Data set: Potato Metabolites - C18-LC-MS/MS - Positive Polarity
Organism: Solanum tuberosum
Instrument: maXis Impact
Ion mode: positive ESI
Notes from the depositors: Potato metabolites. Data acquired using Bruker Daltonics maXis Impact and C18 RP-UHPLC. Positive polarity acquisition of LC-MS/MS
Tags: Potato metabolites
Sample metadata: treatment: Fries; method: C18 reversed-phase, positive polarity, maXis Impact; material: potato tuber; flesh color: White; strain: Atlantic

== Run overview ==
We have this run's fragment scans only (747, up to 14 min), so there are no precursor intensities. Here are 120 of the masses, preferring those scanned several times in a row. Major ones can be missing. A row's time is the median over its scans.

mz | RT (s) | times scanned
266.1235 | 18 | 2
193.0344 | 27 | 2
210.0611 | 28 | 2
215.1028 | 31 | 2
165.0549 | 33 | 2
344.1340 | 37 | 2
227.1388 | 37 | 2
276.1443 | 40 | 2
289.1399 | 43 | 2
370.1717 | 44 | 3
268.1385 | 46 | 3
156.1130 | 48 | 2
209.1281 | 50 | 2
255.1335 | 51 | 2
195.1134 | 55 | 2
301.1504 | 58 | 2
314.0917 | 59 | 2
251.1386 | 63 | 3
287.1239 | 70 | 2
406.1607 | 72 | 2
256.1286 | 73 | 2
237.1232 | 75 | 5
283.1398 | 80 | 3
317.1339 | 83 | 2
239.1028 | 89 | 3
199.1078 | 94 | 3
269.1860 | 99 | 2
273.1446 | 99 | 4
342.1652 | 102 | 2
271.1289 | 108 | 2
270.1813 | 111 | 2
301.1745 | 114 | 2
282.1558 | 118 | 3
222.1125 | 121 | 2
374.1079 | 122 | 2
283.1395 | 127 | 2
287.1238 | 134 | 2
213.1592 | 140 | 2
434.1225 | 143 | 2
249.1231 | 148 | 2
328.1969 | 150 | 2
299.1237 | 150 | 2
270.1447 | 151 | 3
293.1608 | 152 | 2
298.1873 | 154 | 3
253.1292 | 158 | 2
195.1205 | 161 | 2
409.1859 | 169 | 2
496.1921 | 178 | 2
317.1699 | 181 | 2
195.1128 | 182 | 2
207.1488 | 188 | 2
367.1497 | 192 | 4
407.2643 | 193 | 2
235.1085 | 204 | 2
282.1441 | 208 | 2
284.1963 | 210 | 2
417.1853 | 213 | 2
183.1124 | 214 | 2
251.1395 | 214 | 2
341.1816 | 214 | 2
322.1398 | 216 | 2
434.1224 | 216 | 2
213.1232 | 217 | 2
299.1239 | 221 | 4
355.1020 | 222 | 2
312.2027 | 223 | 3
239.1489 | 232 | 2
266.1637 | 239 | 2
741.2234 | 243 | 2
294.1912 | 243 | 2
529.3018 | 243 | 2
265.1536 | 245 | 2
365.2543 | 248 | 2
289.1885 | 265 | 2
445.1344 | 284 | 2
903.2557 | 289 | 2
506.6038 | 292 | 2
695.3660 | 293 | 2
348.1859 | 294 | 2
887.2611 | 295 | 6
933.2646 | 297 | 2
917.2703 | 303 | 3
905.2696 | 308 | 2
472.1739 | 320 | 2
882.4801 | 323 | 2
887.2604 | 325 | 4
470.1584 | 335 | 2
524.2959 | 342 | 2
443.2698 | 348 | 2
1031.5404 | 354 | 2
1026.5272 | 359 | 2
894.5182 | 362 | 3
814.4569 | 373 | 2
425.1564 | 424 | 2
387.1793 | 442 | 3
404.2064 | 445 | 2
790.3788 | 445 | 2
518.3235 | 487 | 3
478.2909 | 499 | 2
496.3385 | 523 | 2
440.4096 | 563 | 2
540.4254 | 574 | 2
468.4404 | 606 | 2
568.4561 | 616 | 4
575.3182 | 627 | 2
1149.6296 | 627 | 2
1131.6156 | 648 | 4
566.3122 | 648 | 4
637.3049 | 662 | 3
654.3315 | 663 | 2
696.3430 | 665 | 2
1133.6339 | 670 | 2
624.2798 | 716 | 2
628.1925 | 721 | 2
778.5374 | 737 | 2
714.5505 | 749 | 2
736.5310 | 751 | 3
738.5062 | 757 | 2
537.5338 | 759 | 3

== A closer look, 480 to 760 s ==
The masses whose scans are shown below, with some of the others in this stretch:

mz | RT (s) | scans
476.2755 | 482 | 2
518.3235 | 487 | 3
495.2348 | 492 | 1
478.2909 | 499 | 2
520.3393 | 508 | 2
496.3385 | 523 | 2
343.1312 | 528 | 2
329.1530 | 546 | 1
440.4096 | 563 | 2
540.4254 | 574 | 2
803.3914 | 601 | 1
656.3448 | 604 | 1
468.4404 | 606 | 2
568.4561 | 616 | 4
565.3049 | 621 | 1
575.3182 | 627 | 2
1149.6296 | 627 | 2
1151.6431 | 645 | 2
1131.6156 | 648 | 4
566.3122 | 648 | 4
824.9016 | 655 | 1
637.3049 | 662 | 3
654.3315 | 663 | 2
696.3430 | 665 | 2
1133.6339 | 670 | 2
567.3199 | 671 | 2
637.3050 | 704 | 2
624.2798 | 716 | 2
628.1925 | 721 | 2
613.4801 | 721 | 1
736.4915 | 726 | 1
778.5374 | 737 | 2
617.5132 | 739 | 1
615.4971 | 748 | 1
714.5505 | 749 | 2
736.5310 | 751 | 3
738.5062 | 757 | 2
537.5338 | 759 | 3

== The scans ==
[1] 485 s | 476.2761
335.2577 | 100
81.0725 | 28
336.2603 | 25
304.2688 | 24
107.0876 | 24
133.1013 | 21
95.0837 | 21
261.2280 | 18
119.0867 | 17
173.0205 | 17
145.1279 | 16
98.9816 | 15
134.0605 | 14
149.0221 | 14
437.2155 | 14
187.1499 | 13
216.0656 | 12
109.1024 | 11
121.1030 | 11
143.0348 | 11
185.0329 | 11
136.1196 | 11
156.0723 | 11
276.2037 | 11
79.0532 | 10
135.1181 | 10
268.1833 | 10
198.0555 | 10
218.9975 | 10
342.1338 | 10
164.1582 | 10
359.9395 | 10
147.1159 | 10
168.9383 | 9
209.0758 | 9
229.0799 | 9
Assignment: lysophosphatidylethanolamine; LPE 18:3; C23H42NO7P; [M+H]+.
Annotated peaks: 79.0532: C6H7+; 119.0867: C9H11+; 133.1013: C10H13+; 134.0605: C8H8NO+; 143.0348: C6H7O4+; 147.1159: C11H15+; 149.0221: C8H5O3+; 173.0205: C3H10O6P+; 198.0555: C12H8NO2+; 216.0656: C12H10NO3+; 335.2577: C21H35O3+

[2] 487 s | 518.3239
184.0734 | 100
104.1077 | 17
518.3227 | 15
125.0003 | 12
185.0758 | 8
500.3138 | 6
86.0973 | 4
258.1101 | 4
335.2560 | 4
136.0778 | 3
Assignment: [M+H]+ of LPC 18:3, C26H48NO7P (rule-based lipid annotation). The chain is known only by its carbons and double bonds.
Annotated peaks: 86.0973: C5H12N+; 104.1077: C5H14NO+; 125.0003: C2H6O4P+; 184.0734: C5H15NO4P+; 258.1101: C8H21NO6P+; 500.3138: C26H47NO6P+ (H2O lost); 518.3227: precursor

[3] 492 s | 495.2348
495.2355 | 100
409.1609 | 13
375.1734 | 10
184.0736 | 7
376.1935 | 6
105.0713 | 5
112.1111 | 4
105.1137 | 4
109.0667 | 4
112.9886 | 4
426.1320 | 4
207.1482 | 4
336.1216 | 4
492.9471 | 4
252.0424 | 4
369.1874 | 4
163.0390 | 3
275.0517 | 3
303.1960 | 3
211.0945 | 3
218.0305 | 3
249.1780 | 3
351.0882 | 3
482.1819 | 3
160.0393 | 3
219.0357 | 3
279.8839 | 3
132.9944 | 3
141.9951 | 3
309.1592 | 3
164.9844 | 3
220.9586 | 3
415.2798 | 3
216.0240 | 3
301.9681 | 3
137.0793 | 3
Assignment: Precursor loses SO3 to 415.2798. Fragments with one fitting formula: 112.1111 C7H14N+, 105.1137 C3H13N4+.

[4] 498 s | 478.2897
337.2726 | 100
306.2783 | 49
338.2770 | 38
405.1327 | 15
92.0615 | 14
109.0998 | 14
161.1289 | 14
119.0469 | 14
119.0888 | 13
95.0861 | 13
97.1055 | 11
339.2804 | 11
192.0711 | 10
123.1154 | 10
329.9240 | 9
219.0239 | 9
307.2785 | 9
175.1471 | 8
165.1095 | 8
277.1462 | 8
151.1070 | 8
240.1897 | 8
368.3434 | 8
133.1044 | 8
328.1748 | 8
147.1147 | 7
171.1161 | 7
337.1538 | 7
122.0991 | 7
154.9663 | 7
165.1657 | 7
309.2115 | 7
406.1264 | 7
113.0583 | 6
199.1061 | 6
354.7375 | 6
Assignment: Tentatively the lipid LPE 18:2 (C23H44NO7P, [M+H]+). Confidence 0.58.
Annotated peaks: 95.0861: C7H11+; 171.1161: C13H15+; 175.1471: C13H19+; 306.2783: C20H36NO+; 337.2726: C21H37O3+

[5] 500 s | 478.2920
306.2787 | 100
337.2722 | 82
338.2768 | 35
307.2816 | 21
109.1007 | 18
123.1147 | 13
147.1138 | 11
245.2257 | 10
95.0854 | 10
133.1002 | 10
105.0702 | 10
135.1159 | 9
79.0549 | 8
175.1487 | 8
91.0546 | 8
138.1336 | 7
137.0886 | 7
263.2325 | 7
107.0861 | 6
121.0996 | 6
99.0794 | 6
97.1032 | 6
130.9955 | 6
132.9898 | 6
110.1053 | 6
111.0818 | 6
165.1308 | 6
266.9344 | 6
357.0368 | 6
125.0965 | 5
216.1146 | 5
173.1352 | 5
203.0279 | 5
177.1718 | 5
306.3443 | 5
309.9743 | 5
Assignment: Fragments are those of a lysophosphatidylethanolamine. Mass fits LPE 18:2, C23H44NO7P, as [M+H]+.
Annotated peaks: 79.0549: C6H7+; 91.0546: C7H7+; 95.0854: C7H11+; 99.0794: C6H11O+; 105.0702: C8H9+; 107.0861: C8H11+; 109.1007: C8H13+; 125.0965: C8H13O+; 133.1002: C10H13+; 135.1159: C10H15+; 175.1487: C13H19+; 245.2257: C18H29+; 306.2787: C20H36NO+; 337.2722: C21H37O3+

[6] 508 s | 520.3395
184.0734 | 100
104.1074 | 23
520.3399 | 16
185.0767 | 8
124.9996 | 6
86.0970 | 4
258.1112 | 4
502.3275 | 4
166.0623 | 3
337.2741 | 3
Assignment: LPC 18:2, C26H50NO7P, [M+H]+; lysophosphatidylcholine by its class-specific fragments.
Annotated peaks: 86.0970: C5H12N+; 104.1074: C5H14NO+; 124.9996: C2H6O4P+; 184.0734: C5H15NO4P+; 502.3275: C26H49NO6P+ (H2O lost); 520.3399: precursor

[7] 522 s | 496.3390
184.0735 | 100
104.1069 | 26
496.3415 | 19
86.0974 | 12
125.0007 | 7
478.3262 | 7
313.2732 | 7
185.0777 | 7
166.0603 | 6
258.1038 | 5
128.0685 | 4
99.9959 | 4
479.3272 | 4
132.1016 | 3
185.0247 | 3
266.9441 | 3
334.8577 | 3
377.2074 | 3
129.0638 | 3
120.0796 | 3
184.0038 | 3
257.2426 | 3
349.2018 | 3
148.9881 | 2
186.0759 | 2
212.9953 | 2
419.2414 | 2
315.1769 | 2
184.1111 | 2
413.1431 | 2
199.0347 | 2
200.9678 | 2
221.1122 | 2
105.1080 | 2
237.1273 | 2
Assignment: Level 3: LPC 16:0 | C24H50NO7P | [M+H]+.
Annotated peaks: 86.0974: C5H12N+; 104.1069: C5H14NO+; 125.0007: C2H6O4P+; 184.0735: C5H15NO4P+; 313.2732: C19H37O3+; 478.3262: C24H49NO6P+ (H2O lost); 496.3415: precursor

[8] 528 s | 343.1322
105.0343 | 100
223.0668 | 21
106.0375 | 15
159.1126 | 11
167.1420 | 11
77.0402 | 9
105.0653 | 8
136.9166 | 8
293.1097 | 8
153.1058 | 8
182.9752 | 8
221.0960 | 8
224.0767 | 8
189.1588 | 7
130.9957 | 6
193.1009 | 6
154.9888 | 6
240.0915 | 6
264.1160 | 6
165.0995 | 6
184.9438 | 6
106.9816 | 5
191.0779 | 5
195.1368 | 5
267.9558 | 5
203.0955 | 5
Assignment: Formula candidates: C15H23N2O5S+, score 0.10. Fragments with one fitting formula: 105.0653 C3H9N2O2+.

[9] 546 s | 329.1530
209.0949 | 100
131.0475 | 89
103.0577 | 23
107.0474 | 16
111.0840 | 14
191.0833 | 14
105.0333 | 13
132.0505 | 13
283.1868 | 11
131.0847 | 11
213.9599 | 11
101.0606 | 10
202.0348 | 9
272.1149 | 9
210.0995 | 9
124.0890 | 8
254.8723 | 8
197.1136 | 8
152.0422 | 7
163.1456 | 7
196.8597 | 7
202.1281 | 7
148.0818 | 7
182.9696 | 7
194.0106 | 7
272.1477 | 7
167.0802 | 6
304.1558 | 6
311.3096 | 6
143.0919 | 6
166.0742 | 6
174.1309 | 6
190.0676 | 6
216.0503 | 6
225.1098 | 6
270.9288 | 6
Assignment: Fragments with one fitting formula: 143.0919 C5H11N4O+, 101.0606 C5H9O2+.

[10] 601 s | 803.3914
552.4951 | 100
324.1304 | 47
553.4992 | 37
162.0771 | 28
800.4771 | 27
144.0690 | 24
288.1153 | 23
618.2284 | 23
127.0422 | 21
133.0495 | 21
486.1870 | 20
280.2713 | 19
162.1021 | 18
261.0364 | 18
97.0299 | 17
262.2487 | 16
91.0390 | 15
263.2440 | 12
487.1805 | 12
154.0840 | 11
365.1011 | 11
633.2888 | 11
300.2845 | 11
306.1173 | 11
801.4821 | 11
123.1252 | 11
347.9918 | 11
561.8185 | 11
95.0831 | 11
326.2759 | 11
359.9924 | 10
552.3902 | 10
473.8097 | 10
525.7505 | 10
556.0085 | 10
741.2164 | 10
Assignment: Fragments with one fitting formula: 91.0390 C3H7O3+.

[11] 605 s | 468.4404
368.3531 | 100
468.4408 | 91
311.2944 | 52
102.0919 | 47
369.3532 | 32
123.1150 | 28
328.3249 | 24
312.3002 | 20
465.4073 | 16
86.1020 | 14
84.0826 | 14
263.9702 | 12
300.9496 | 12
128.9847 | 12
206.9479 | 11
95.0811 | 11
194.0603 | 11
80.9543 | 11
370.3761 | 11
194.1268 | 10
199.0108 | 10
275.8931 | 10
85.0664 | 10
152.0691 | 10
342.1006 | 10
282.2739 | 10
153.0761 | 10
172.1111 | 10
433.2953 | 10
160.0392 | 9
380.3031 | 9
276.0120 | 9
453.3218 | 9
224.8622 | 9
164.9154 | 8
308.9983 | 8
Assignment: The ion is C29H58NO3+. Confidence 0.91.
Annotated peaks: 102.0919: C5H12NO+; 311.2944: C20H39O2+; 368.3531: C23H46NO2+; 369.3532: C27H45+; 468.4408: precursor
Ranked candidates for C29H57NO3 [M+H]+: CCCCCCCCCCCCCCCCCC(=O)OCCN1C(C)(C)CC(O)CC1(C)C (0.19); other (0.81)

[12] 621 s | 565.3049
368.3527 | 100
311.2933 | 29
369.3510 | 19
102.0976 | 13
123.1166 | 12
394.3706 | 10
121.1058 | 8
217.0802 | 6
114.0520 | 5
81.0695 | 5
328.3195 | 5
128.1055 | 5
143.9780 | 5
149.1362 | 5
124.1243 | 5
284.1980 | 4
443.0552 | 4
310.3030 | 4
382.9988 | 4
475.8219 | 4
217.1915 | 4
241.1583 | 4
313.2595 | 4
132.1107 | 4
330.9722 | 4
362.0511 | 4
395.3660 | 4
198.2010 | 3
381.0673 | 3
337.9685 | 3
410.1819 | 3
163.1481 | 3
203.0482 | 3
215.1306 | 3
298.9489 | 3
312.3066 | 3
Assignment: Fragments with one fitting formula: 123.1166 C9H15+, 81.0695 C6H9+.

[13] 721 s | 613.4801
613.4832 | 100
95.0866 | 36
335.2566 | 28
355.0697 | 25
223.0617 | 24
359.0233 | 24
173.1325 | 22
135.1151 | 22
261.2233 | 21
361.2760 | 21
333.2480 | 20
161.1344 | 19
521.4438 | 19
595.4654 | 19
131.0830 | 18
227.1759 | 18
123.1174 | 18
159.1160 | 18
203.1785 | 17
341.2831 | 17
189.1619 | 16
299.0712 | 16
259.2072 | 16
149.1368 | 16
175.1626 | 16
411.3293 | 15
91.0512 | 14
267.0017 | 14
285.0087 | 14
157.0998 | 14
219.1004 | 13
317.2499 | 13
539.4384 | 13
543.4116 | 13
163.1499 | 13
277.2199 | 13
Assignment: Best ion formula, uncertain: C39H65O5+.

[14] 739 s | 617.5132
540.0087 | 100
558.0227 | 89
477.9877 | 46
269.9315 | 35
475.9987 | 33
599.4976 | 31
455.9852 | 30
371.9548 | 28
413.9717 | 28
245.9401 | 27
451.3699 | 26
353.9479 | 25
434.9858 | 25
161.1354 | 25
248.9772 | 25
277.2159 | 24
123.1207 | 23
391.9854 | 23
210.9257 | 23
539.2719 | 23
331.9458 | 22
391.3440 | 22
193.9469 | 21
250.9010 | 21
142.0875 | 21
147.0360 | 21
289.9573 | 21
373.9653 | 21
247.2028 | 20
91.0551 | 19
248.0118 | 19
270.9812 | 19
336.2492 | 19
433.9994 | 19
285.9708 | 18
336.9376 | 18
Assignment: Best ion formula, uncertain: C39H69O5+. Much of the strong signal is not assigned to this ion.

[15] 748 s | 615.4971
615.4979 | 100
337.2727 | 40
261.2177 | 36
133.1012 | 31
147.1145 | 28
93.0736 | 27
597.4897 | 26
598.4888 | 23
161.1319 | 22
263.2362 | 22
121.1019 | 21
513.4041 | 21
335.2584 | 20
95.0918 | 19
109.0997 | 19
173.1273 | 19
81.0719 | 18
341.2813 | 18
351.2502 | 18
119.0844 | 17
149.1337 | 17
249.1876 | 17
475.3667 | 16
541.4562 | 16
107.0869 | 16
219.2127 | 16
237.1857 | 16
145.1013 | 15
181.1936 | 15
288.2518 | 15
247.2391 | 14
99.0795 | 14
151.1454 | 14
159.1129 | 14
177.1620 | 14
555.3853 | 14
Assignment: Likely formula C39H66O5 ([M+H]+, ion C39H67O5+).

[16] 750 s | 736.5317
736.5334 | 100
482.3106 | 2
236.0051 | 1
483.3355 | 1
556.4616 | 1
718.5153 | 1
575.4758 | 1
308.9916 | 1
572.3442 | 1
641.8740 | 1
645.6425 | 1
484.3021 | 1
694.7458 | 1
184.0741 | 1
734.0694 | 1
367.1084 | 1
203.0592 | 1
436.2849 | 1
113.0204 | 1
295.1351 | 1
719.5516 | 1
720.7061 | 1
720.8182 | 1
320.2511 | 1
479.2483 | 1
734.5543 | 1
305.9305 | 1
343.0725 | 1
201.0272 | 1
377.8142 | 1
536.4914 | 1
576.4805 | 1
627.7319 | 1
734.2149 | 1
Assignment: Lipid: PC O-34:6 (C42H74NO7P, [M+H]+).
Annotated peaks: 184.0741: C5H15NO4P+; 203.0592: C11H9NO3+•; 436.2849: C21H43NO6P+; 718.5153: C42H73NO6P+ (H2O lost); 736.5334: precursor

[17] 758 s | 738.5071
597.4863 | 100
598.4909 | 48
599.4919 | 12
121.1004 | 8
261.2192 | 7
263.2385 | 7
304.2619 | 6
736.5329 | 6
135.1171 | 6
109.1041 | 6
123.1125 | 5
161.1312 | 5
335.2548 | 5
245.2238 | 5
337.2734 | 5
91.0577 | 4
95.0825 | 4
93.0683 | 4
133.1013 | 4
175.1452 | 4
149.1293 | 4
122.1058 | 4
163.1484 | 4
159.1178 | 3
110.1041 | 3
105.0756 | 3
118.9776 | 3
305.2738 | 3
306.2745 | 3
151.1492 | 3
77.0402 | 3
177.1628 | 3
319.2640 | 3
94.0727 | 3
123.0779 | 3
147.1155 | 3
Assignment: Fragments are those of a phosphatidylethanolamine. Mass fits PE 36:5, C41H72NO8P, as [M+H]+.
Annotated peaks: 121.1004: C9H13+; 133.1013: C10H13+; 135.1171: C10H15+; 263.2385: C18H31O+; 304.2619: C20H34NO+; 337.2734: C21H37O3+

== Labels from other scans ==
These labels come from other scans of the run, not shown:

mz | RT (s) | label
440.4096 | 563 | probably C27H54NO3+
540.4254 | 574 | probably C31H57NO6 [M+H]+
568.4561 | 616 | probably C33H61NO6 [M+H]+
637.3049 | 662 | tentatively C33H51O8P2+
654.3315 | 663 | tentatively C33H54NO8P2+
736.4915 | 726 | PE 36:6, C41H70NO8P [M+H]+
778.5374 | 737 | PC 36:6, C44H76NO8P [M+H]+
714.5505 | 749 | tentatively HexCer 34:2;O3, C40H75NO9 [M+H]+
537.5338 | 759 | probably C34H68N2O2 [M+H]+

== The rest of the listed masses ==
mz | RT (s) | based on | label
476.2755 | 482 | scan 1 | LPE 18:3, C23H42NO7P [M+H]+
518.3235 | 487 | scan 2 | LPC 18:3, C26H48NO7P [M+H]+
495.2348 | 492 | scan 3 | not assigned
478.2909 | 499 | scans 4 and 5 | LPE 18:2, C23H44NO7P [M+H]+
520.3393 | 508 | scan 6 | LPC 18:2, C26H50NO7P [M+H]+
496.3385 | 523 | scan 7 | LPC 16:0, C24H50NO7P [M+H]+
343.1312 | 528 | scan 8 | not assigned
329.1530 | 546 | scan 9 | not assigned
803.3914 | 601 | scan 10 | not assigned
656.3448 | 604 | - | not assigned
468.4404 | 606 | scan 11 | C29H58NO3+
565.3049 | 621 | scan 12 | not assigned
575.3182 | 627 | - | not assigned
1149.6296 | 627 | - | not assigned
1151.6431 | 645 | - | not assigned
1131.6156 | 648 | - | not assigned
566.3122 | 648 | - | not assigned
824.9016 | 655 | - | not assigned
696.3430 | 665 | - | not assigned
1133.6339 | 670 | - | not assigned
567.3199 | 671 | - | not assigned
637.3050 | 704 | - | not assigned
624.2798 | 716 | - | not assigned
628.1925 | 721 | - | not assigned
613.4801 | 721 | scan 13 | tentatively C39H65O5+
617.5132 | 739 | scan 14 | tentatively C39H69O5+ (the spectrum may be mixed)
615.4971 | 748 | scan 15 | probably C39H66O5 [M+H]+
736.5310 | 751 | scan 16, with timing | PC O-34:6, C42H74NO7P [M+H]+, though it may just be [M+Na]+ of the molecule that gives 714.5505 (tentatively HexCer 34:2;O3)
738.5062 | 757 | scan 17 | PE 36:5, C41H72NO8P [M+H]+